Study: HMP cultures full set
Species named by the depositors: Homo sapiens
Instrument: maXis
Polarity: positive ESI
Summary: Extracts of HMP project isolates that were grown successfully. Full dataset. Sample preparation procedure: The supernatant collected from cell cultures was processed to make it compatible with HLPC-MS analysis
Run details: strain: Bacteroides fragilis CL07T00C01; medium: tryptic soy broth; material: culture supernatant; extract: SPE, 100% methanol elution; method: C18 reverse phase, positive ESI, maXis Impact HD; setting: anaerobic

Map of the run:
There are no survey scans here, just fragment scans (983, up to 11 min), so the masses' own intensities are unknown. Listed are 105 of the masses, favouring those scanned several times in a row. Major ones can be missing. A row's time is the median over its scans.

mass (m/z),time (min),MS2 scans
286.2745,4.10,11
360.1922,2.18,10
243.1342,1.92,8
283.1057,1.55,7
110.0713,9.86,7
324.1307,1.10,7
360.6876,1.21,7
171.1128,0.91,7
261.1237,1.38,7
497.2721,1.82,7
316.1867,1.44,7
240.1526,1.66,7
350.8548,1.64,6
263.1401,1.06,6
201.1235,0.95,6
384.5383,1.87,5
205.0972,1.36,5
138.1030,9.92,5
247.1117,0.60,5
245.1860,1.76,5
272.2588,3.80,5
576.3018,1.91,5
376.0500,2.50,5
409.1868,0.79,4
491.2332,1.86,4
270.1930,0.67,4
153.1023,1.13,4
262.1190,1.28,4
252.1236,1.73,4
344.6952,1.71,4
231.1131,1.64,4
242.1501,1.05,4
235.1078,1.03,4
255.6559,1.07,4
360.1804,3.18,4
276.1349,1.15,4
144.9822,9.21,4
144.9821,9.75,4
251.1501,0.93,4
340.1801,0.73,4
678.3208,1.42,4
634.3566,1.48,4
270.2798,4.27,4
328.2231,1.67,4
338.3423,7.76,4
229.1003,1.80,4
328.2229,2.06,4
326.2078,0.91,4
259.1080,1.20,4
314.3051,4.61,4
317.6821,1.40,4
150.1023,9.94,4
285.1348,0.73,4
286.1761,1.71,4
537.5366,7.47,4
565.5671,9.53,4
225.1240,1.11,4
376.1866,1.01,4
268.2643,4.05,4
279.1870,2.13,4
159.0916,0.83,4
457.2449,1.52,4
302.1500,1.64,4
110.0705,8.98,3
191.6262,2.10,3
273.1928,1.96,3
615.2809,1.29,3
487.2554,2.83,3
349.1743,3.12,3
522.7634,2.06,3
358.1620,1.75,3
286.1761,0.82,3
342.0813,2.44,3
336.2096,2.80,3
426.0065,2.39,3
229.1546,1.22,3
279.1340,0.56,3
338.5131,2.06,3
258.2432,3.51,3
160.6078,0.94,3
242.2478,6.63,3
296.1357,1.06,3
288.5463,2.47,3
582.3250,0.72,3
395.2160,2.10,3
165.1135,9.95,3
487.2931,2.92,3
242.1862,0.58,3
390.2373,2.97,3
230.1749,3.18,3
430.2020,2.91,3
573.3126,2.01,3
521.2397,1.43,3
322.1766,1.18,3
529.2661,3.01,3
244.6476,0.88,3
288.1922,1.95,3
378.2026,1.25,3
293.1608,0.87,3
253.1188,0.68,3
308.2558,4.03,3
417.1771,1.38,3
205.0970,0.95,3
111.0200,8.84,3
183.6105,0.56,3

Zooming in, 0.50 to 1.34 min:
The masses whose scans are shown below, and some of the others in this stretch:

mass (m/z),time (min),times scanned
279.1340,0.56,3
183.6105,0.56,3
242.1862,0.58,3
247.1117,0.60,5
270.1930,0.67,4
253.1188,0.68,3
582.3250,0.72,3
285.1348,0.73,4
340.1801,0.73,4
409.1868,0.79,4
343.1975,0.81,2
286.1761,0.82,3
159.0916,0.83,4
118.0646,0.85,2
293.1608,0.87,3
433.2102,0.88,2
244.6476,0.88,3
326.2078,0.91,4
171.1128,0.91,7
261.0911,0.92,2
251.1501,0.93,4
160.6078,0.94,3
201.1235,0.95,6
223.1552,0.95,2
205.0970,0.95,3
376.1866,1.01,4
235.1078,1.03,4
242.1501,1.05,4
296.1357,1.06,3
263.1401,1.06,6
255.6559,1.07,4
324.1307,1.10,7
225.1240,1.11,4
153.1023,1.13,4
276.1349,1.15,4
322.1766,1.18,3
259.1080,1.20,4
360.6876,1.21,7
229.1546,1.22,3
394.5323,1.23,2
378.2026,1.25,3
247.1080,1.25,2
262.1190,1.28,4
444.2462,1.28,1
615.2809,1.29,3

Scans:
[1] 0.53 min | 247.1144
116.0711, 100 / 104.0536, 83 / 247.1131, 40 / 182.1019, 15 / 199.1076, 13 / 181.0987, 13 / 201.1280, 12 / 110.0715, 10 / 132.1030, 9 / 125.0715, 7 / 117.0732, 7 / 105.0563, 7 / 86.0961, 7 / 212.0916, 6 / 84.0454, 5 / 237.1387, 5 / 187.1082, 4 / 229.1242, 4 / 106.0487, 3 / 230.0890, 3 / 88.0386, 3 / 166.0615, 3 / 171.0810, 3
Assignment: Low-mass fragments fit 86.0961 C5H12N+.

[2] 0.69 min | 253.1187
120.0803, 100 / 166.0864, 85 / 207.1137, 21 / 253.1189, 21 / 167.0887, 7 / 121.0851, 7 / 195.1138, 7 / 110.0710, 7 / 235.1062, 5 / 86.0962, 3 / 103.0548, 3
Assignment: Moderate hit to Ser-phe, NC(CO)C(=O)NC(Cc1ccccc1)C(=O)O; C12H16N2O4 as [M+H]+. The formula is firmer than the structure.
Assigned peaks: 86.0962: C5H12N+ | 120.0803: C8H10N+ | 166.0864: C9H12NO2+ (loss of C3H5NO2) | 207.1137: C11H15N2O2+ (loss of CH2O2) | 235.1062: C12H15N2O3+ (loss of H2O) | 253.1189: precursor

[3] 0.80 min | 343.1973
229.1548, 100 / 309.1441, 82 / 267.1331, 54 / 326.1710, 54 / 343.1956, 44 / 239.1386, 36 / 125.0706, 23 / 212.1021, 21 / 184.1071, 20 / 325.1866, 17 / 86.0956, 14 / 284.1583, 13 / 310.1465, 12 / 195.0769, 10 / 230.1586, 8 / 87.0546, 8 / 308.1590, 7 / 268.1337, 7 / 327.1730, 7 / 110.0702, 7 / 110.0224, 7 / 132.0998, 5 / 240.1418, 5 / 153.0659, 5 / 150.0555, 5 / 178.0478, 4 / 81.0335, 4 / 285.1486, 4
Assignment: Ion formula probably C15H27N4O5+.
Assigned peaks: 81.0335: C5H5O+ | 86.0956: C5H12N+ | 87.0546: C3H7N2O+ | 110.0224: C5H4NO2+ | 110.0702: C5H8N3+ | 125.0706: C6H9N2O+ | 150.0555: C8H8NO2+ | 153.0659: C7H9N2O2+ | 184.1071: C8H14N3O2+ | 195.0769: C9H11N2O3+ | 212.1021: C9H14N3O3+ | 229.1548: C11H21N2O3+ | 239.1386: C12H19N2O3+ | 267.1331: C13H19N2O4+ (loss of C2H8N2O) | 284.1583: C13H22N3O4+ (loss of C2H5NO) | 308.1590: C15H22N3O4+ (loss of H2O + NH3) | 325.1866: C15H25N4O4+ (loss of H2O) | 326.1710: C15H24N3O5+ (loss of NH3) | 343.1956: precursor

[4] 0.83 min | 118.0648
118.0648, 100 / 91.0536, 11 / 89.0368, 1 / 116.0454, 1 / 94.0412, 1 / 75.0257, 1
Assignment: Composition C8H8N+; not identified further.
Assigned peaks: 91.0536: C7H7+ (loss of HCN) | 118.0648: precursor

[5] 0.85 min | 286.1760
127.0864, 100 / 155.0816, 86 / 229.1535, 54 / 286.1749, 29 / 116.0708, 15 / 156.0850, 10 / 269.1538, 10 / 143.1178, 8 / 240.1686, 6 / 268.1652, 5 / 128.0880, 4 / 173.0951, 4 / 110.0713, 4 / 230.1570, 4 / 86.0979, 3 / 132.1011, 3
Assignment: C13H24N3O4+; most likely C13H23N3O4 as [M+H]+. No structure assigned. Likely class: Polypeptides.
Chance of each structure for C13H23N3O4 [M+H]+: Gly-Pro-Ile, CCC(C)C(NC(=O)C1CCCN1C(=O)CN)C(=O)O 20% | Gly-Pro-Leu, CC(C)CC(NC(=O)C1CCCN1C(=O)CN)C(=O)O 17% | something else 63%
Assigned peaks: 116.0708: C5H10NO2+ | 127.0864: C6H11N2O+ | 143.1178: C7H15N2O+ | 155.0816: C7H11N2O2+ | 229.1535: C11H21N2O3+ (loss of C2H3NO) | 240.1686: C12H22N3O2+ (loss of CH2O2) | 268.1652: C13H22N3O3+ (loss of H2O) | 286.1749: precursor

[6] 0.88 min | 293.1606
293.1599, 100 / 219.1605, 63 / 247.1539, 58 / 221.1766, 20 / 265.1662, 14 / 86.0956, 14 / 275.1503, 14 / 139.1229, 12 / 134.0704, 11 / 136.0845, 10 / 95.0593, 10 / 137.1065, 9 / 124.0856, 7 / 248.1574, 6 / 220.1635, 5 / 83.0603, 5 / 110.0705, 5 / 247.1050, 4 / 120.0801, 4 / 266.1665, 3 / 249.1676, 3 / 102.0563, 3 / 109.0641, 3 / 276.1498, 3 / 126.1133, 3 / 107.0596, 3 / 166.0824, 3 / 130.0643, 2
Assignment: Composition C14H21N4O3+; not identified further. Likely class: Carboxylic acids and derivatives.
Chance of each structure for C14H20N4O3 [M+H]+: CC(C)CC1NC=CN(C(Cc2cnc[nH]2)C(=O)O)C1=O (in silico) 10% | something else 90%
Assigned peaks: 83.0603: C4H7N2+ | 86.0956: C5H12N+ | 95.0593: C5H7N2+ | 107.0596: C6H7N2+ | 109.0641: C7H9O+ | 110.0705: C5H8N3+ | 120.0801: C8H10N+ | 124.0856: C6H10N3+ | 134.0704: C7H8N3+ | 137.1065: C8H13N2+ | 139.1229: C8H15N2+ | 219.1605: C12H19N4+ (loss of C2H2O3) | 221.1766: C12H21N4+ (loss of C2O3) | 247.1539: C13H19N4O+ (loss of CH2O2) | 265.1662: C13H21N4O2+ (loss of CO) | 275.1503: C14H19N4O2+ (loss of H2O) | 293.1599: precursor

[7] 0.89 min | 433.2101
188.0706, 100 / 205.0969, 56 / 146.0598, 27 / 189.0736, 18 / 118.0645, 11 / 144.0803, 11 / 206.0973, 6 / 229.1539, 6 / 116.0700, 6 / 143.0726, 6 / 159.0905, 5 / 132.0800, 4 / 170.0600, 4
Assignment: C21H29N4O6+; most likely C21H28N4O6 as [M+H]+. No structure assigned.
Assigned peaks: 116.0700: C5H10NO2+ | 118.0645: C8H8N+ | 144.0803: C10H10N+ | 146.0598: C9H8NO+ | 159.0905: C10H11N2+ | 188.0706: C11H10NO2+ | 205.0969: C11H13N2O2+ | 229.1539: C11H21N2O3+

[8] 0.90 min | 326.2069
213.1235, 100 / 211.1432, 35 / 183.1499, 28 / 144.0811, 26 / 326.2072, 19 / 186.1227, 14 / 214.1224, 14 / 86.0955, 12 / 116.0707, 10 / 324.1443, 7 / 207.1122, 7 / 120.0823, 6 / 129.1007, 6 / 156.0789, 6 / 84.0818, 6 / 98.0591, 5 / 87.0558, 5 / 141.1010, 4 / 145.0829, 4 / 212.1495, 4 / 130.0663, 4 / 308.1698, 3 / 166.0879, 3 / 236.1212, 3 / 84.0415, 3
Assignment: C16H28N3O4+; most likely C16H27N3O4 as [M+H]+. No structure assigned.
Chance of each structure for C16H27N3O4 [M+H]+: Ile-Pro-Pro, CCC(C)C(N)C(=O)N1CCCC1C(=O)N1CCCC1C(=O)O 47% | Leu-Pro-Pro, CC(C)CC(N)C(=O)N1CCCC1C(=O)N1CCCC1C(=O)O 32% | something else 21%
Assigned peaks: 84.0818: C5H10N+ | 86.0955: C5H12N+ | 87.0558: C3H7N2O+ | 98.0591: C5H8NO+ | 116.0707: C5H10NO2+ | 129.1007: C6H13N2O+ | 141.1010: C7H13N2O+ | 144.0811: C10H10N+ | 183.1499: C10H19N2O+ | 186.1227: C8H16N3O2+ | 207.1122: C11H15N2O2+ | 211.1432: C11H19N2O2+ | 213.1235: C10H17N2O3+ | 214.1224: C14H16NO+ | 326.2072: precursor

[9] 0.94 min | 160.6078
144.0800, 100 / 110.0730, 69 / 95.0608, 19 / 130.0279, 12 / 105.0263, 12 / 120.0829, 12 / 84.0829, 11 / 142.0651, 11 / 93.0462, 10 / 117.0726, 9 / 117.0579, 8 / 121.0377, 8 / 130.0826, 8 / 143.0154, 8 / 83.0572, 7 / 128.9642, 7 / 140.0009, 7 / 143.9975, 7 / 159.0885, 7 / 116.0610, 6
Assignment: Unknown.

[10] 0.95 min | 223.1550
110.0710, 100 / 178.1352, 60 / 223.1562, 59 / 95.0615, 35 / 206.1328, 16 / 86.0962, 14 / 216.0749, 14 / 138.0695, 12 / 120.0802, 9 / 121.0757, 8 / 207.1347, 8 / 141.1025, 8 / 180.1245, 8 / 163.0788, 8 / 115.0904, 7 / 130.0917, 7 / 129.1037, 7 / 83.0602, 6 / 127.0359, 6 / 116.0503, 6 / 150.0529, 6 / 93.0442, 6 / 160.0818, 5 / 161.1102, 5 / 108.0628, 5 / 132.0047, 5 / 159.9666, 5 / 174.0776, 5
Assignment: C11H19N4O+; most likely C11H18N4O as [M+H]+. No structure assigned.

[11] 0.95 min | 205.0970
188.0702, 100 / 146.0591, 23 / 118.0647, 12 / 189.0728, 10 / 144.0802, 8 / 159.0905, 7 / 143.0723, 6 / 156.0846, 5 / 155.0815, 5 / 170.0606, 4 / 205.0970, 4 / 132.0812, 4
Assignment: Neutral formula C11H12N2O2 ([M+H]+); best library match Tryptophan, SMILES NC(Cc1c[nH]c2ccccc12)C(=O)O. Could also be O=C(O)CNCc1c[nH]c2ccccc12.
Assigned peaks: 118.0647: C8H8N+ (loss of C3H5NO2) | 132.0812: C9H10N+ (loss of C2H3NO2) | 144.0802: C10H10N+ (loss of CH3NO2) | 146.0591: C9H8NO+ (loss of C2H5NO) | 159.0905: C10H11N2+ (loss of CH2O2) | 170.0606: C11H8NO+ (loss of H2O + NH3) | 188.0702: C11H10NO2+ (loss of NH3) | 205.0970: precursor

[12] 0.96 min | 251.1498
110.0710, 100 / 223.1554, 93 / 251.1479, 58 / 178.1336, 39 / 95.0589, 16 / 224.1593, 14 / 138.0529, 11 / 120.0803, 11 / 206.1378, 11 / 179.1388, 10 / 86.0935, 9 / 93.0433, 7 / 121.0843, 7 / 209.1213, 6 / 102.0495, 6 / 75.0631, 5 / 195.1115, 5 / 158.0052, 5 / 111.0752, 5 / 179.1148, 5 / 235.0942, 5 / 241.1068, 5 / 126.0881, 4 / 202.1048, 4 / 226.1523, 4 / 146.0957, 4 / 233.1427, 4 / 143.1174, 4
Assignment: C12H19N4O2+; most likely C12H18N4O2 as [M+H]+. No structure assigned.
Chance of each structure: Histidinyl-Isoleucine, CCC(C)C(NC(=O)C(N)Cc1c[nH]cn1)C(=O)O as [M+H-H2O]+ 14% | Histidinyl-Leucine, CC(C)CC(NC(=O)C(N)Cc1c[nH]cn1)C(=O)O as [M+H-H2O]+ 12% | Cyclo(histidyl-leucyl), CC(C)CC1NC(=O)C(Cc2cnc[nH]2)NC1=O as [M+H]+ 8% | something else 66%
Assigned peaks: 93.0433: C5H5N2+ | 95.0589: C5H7N2+ | 110.0710: C5H8N3+ | 120.0803: C8H10N+ | 138.0529: C5H6N4O+• | 146.0957: C10H12N+ | 178.1336: C10H16N3+ (loss of C2H3NO2) | 195.1115: C10H15N2O2+ (loss of C2H4N2) | 223.1554: C11H19N4O+ (loss of CO) | 251.1479: precursor

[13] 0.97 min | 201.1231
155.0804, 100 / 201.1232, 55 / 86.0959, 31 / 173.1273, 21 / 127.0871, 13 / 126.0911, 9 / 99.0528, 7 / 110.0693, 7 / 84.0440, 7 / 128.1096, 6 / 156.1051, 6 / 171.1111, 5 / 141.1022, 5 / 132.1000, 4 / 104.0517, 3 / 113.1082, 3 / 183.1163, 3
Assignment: C9H17N2O3+; most likely C9H16N2O3 as [M+H]+. No structure assigned.
Chance of each structure for C9H16N2O3 [M+H]+: CC(C)CC1N=C(O)C(CO)N=C1O 32% | Cyclo-(Ile-Ser), CCC(C)C1NC(=O)C(CO)NC1=O 15% | 1,3-diethyl-6-(hydroxymethyl)piperazine-2,5-dione, CCC1NC(=O)C(CO)N(CC)C1=O 6% | something else 47%
Assigned peaks: 84.0440: C4H6NO+ | 86.0959: C5H12N+ | 126.0911: C7H12NO+ (loss of C2H5NO2) | 127.0871: C6H11N2O+ (loss of C3H6O2) | 141.1022: C7H13N2O+ (loss of C2H4O2) | 155.0804: C7H11N2O2+ (loss of C2H6O) | 171.1111: C8H15N2O2+ (loss of CH2O) | 173.1273: C8H17N2O2+ (loss of CO) | 201.1232: precursor

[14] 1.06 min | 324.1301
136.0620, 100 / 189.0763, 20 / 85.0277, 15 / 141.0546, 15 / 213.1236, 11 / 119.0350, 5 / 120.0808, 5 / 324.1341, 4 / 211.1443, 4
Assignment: C13H18N5O5+; most likely C13H17N5O5 as [M+H]+. No structure assigned. Likely class: Purine nucleosides.
Chance of each structure for C13H17N5O5 [M+H]+: CCC(=O)OC1C(O)C(CO)OC1n1cnc2c(N)ncnc21 17% | CCOC1OC2C(CO)OC(n3cnc4c(N)ncnc43)C2O1 12% | something else 71%
Assigned peaks: 85.0277: C4H5O2+ | 119.0350: C5H3N4+ | 120.0808: C8H10N+ | 136.0620: C5H6N5+ | 141.0546: C7H9O3+ | 213.1236: C10H17N2O3+

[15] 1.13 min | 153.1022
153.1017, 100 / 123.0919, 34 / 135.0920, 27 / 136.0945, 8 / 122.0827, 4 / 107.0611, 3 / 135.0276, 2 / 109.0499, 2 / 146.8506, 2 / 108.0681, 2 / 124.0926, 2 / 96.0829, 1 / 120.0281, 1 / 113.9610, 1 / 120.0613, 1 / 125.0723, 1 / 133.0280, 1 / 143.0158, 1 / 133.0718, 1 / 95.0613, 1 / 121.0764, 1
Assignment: C8H13N2O+; most likely C8H12N2O as [M+H]+. No structure assigned.
Assigned peaks: 107.0611: C6H7N2+ (loss of C2H6O) | 122.0827: C7H10N2+• | 123.0919: C7H11N2+ (loss of CH2O) | 135.0920: C8H11N2+ (loss of H2O) | 153.1017: precursor

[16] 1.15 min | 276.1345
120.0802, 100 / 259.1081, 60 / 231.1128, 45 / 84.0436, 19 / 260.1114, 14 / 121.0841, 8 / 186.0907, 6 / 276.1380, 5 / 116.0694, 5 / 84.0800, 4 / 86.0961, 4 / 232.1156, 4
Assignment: Composition C14H18N3O3+; not identified further.
Assigned peaks: 84.0436: C4H6NO+ | 116.0694: C5H10NO2+ | 120.0802: C8H10N+ | 186.0907: C12H12NO+ (loss of C2H6N2O2) | 231.1128: C13H15N2O2+ (loss of CH3NO) | 259.1081: C14H15N2O3+ (loss of NH3)

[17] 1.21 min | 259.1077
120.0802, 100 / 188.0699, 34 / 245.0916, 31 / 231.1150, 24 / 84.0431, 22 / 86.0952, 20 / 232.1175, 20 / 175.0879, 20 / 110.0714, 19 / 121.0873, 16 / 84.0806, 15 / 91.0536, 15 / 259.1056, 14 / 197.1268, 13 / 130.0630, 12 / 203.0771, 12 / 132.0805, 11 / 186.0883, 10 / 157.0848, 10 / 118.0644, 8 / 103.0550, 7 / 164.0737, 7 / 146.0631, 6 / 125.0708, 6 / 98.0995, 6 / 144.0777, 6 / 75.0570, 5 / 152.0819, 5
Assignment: Ion formula probably C14H15N2O3+.
Assigned peaks: 84.0431: C4H6NO+ | 84.0806: C5H10N+ | 91.0536: C7H7+ | 103.0550: C8H7+ | 118.0644: C8H8N+ | 120.0802: C8H10N+ | 121.0873: C8H11N+• | 125.0708: C6H9N2O+ | 132.0805: C9H10N+ | 188.0699: C11H10NO2+ (loss of C3H5NO) | 245.0916: C13H13N2O3+ (loss of CH2) | 259.1056: precursor

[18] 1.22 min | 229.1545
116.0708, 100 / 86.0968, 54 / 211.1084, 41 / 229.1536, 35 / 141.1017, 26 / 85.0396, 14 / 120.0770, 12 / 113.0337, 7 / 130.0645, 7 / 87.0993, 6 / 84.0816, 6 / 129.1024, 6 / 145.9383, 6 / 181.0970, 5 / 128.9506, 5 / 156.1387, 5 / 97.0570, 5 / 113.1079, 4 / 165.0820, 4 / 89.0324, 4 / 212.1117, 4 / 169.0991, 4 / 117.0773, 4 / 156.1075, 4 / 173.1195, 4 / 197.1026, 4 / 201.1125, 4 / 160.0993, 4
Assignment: C11H21N2O3+; most likely C11H20N2O3 as [M+H]+. No structure assigned.
Assigned peaks: 84.0816: C5H10N+ | 85.0396: C3H5N2O+ | 86.0968: C5H12N+ | 113.0337: C4H5N2O2+ | 113.1079: C6H13N2+ | 116.0708: C5H10NO2+ | 129.1024: C6H13N2O+ | 130.0645: C9H8N+ | 141.1017: C7H13N2O+ (loss of C4H8O2) | 156.1387: C9H18NO+ (loss of C2H3NO2) | 181.0970: C9H13N2O2+ | 229.1536: precursor

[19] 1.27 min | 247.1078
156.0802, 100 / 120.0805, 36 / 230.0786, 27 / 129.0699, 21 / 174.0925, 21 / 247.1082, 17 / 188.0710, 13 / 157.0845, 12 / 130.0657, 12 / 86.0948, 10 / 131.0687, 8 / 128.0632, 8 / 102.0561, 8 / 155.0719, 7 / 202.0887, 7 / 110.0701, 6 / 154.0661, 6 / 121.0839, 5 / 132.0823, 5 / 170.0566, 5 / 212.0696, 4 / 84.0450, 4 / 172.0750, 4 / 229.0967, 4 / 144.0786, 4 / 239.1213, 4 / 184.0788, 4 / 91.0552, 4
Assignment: C13H15N2O3+; most likely C13H14N2O3 as [M+H]+. No structure assigned.
Chance of each structure for C13H14N2O3 [M+H]+: O=C(O)C1Cc2c([nH]c3ccccc23)C(CO)N1 50% | O=C(O)C1Cc2c([nH]c3ccccc23)CN1CO 4% | N-Acetyltryptophan, CC(=O)NC(Cc1c[nH]c2ccccc12)C(=O)O 3% | something else 43%
Assigned peaks: 84.0450: C4H6NO+ | 120.0805: C8H10N+ | 129.0699: C10H9+ | 130.0657: C9H8N+ | 131.0687: C6H11O3+ | 156.0802: C11H10N+ (loss of C2H5NO3) | 172.0750: C11H10NO+ (loss of C2H5NO2) | 188.0710: C11H10NO2+ (loss of C2H5NO) | 212.0696: C13H10NO2+ (loss of H2O + NH3) | 229.0967: C13H13N2O2+ (loss of H2O) | 247.1082: precursor

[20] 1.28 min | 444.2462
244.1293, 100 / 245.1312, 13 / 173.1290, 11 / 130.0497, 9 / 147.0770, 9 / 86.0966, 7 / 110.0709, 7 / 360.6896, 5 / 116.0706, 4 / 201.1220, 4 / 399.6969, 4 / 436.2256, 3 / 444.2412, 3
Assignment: C19H34N5O7+; most likely C19H33N5O7 as [M+H]+. No structure assigned.
Chance of each structure for C19H33N5O7 [M+H]+: CCC(C)C(NC(=O)C(N)CO)C(=O)N1CCCC1C(=O)NC(CCC(N)=O)C(=O)O (in silico) 13% | CC(C)CC(NC(=O)C(N)CO)C(=O)N1CCCC1C(=O)NC(CCC(N)=O)C(=O)O (in silico) 6% | something else 81%
Assigned peaks: 86.0966: C5H12N+ | 110.0709: C5H8N3+ | 116.0706: C5H10NO2+ | 130.0497: C5H8NO3+ | 147.0770: C5H11N2O3+ | 173.1290: C8H17N2O2+ | 201.1220: C9H17N2O3+ | 244.1293: C10H18N3O4+ | 444.2412: precursor

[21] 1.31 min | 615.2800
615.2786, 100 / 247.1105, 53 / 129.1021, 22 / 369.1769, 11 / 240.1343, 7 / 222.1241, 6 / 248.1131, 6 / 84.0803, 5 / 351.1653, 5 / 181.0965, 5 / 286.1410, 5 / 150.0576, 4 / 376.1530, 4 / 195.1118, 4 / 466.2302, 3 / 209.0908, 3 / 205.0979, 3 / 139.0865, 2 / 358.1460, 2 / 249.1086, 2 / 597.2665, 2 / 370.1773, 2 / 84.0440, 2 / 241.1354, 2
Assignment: C26H43N6O9S+; most likely C26H42N6O9S as [M+H]+. No structure assigned.
Chance of each structure for C26H42N6O9S [M+H]+: CSCCC(NC(=O)C1CCCN1C(=O)C(CCC(=O)O)NC(=O)C(CCCCN)NC(=O)C1CCC(=O)N1)C(=O)O (in silico) 23% | something else 77%
Assigned peaks: 84.0803: C5H10N+ | 129.1021: C6H13N2O+ | 139.0865: C7H11N2O+ | 150.0576: C5H12NO2S+ | 181.0965: C9H13N2O2+ | 195.1118: C10H15N2O2+ | 205.0979: C11H13N2O2+ | 209.0908: C10H13N2O3+ | 222.1241: C11H16N3O2+ | 240.1343: C11H18N3O3+ | 615.2786: precursor

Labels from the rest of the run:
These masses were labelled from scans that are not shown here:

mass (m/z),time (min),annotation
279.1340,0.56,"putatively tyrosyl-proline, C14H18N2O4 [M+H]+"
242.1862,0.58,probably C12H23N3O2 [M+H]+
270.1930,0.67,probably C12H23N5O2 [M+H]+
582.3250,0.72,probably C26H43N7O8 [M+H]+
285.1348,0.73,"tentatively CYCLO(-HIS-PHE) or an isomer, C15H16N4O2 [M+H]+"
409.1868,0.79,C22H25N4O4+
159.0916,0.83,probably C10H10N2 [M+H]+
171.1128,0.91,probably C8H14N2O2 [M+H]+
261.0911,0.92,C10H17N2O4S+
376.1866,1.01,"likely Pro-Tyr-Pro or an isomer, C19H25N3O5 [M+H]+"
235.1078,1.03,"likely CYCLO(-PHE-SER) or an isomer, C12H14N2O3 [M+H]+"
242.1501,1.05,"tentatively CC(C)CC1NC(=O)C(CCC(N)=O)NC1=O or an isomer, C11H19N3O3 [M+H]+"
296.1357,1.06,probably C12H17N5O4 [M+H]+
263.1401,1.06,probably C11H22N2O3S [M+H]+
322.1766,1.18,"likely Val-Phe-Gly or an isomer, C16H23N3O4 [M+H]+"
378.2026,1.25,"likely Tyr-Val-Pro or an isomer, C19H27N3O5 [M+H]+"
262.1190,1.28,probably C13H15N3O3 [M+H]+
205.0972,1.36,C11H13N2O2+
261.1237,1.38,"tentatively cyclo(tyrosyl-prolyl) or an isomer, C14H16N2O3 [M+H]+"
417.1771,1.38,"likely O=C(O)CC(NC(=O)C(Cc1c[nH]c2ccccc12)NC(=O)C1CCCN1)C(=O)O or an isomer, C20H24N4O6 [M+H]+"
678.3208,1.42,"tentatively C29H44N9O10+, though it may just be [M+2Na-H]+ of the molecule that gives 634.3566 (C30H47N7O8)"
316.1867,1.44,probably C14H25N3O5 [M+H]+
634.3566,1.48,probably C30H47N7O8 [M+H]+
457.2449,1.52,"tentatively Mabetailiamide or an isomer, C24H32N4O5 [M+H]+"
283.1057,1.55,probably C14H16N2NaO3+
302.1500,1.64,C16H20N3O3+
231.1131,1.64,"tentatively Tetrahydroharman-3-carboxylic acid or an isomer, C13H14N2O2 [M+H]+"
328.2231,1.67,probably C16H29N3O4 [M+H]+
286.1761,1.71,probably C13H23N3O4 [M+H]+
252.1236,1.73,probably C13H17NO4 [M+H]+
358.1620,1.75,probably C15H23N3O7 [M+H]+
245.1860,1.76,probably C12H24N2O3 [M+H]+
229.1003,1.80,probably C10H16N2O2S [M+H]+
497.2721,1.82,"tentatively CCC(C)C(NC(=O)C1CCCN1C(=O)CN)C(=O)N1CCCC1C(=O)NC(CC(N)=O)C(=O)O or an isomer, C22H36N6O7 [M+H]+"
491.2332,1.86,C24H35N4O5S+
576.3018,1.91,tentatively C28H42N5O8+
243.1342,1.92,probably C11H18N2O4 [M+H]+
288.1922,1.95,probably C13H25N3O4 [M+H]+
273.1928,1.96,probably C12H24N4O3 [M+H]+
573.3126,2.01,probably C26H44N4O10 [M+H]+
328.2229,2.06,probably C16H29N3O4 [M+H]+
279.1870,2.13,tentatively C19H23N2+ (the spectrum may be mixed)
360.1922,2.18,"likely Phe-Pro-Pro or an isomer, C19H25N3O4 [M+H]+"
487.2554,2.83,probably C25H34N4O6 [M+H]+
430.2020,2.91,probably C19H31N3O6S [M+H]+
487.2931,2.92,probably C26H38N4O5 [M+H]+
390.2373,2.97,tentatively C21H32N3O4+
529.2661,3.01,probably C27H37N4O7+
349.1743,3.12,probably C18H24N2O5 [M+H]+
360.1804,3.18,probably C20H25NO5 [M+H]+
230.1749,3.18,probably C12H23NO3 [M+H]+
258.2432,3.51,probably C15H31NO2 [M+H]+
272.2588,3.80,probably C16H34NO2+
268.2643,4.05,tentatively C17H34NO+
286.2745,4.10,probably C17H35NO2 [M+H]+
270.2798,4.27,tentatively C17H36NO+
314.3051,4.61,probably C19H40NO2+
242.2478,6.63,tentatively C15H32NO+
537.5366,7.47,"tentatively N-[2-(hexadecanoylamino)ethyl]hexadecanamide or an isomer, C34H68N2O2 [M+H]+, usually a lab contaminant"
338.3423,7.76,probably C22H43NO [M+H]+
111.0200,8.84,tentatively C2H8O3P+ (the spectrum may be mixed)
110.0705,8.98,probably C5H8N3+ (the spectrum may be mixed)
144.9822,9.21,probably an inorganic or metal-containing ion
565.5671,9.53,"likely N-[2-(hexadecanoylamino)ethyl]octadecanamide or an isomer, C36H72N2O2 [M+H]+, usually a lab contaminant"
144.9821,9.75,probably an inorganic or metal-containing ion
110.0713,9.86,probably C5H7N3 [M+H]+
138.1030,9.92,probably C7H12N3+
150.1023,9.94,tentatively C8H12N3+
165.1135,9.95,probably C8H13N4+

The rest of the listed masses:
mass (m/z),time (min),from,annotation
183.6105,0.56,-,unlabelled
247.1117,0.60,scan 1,unlabelled
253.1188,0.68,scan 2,"tentatively Ser-phe or an isomer, C12H16N2O4 [M+H]+"
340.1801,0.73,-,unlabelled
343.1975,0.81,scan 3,tentatively C15H27N4O5+
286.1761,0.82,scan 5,probably C13H23N3O4 [M+H]+
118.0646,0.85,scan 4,C8H8N+
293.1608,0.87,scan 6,C14H21N4O3+
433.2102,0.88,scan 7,probably C21H28N4O6 [M+H]+
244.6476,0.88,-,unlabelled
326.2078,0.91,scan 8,probably C16H27N3O4 [M+H]+
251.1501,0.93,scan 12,probably C12H18N4O2 [M+H]+
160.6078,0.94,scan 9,unlabelled
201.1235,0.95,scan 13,probably C9H16N2O3 [M+H]+
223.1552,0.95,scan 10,probably C11H18N4O [M+H]+
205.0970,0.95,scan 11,"putatively Tryptophan or an isomer, C11H12N2O2 [M+H]+"
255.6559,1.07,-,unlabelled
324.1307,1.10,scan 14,probably C13H17N5O5 [M+H]+
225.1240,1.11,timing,probably [M+H-NH3]+ of the molecule that gives 242.1501 (tentatively CC(C)CC1NC(=O)C(CCC(N)=O)NC1=O or an isomer)
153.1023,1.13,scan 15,probably C8H12N2O [M+H]+
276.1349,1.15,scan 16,C14H18N3O3+
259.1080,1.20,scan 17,tentatively C14H15N2O3+
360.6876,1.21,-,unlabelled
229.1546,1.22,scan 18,probably C11H20N2O3 [M+H]+
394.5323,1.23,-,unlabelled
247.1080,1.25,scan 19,probably C13H14N2O3 [M+H]+
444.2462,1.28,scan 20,probably C19H33N5O7 [M+H]+
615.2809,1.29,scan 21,probably C26H42N6O9S [M+H]+
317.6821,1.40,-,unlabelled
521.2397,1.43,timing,probably [2M+H]+ of the molecule that gives 261.1237 (tentatively cyclo(tyrosyl-prolyl) or an isomer)
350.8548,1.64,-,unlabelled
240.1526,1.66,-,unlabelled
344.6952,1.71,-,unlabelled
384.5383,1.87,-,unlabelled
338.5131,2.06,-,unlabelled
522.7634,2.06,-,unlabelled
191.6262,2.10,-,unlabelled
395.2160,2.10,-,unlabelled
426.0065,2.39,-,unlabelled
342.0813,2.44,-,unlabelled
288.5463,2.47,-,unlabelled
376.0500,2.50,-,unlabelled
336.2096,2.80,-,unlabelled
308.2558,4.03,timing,probably [M+Na]+ of the molecule that gives 286.2745 (C17H35NO2)

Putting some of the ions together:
- At 1.05 min, 2 masses probably come from one molecule, tentatively CC(C)CC1NC(=O)C(CCC(N)=O)NC1=O or an isomer (C11H19N3O3): 242.1501 [M+H]+ and 225.1240 [M+H-NH3]+.
- At 1.38 min, 2 masses probably come from one molecule, tentatively cyclo(tyrosyl-prolyl) or an isomer (C14H16N2O3): 261.1237 [M+H]+ and 521.2397 [2M+H]+.
- At 4.10 min, 2 masses probably come from one molecule, C17H35NO2: 286.2745 [M+H]+ and 308.2558 [M+Na]+.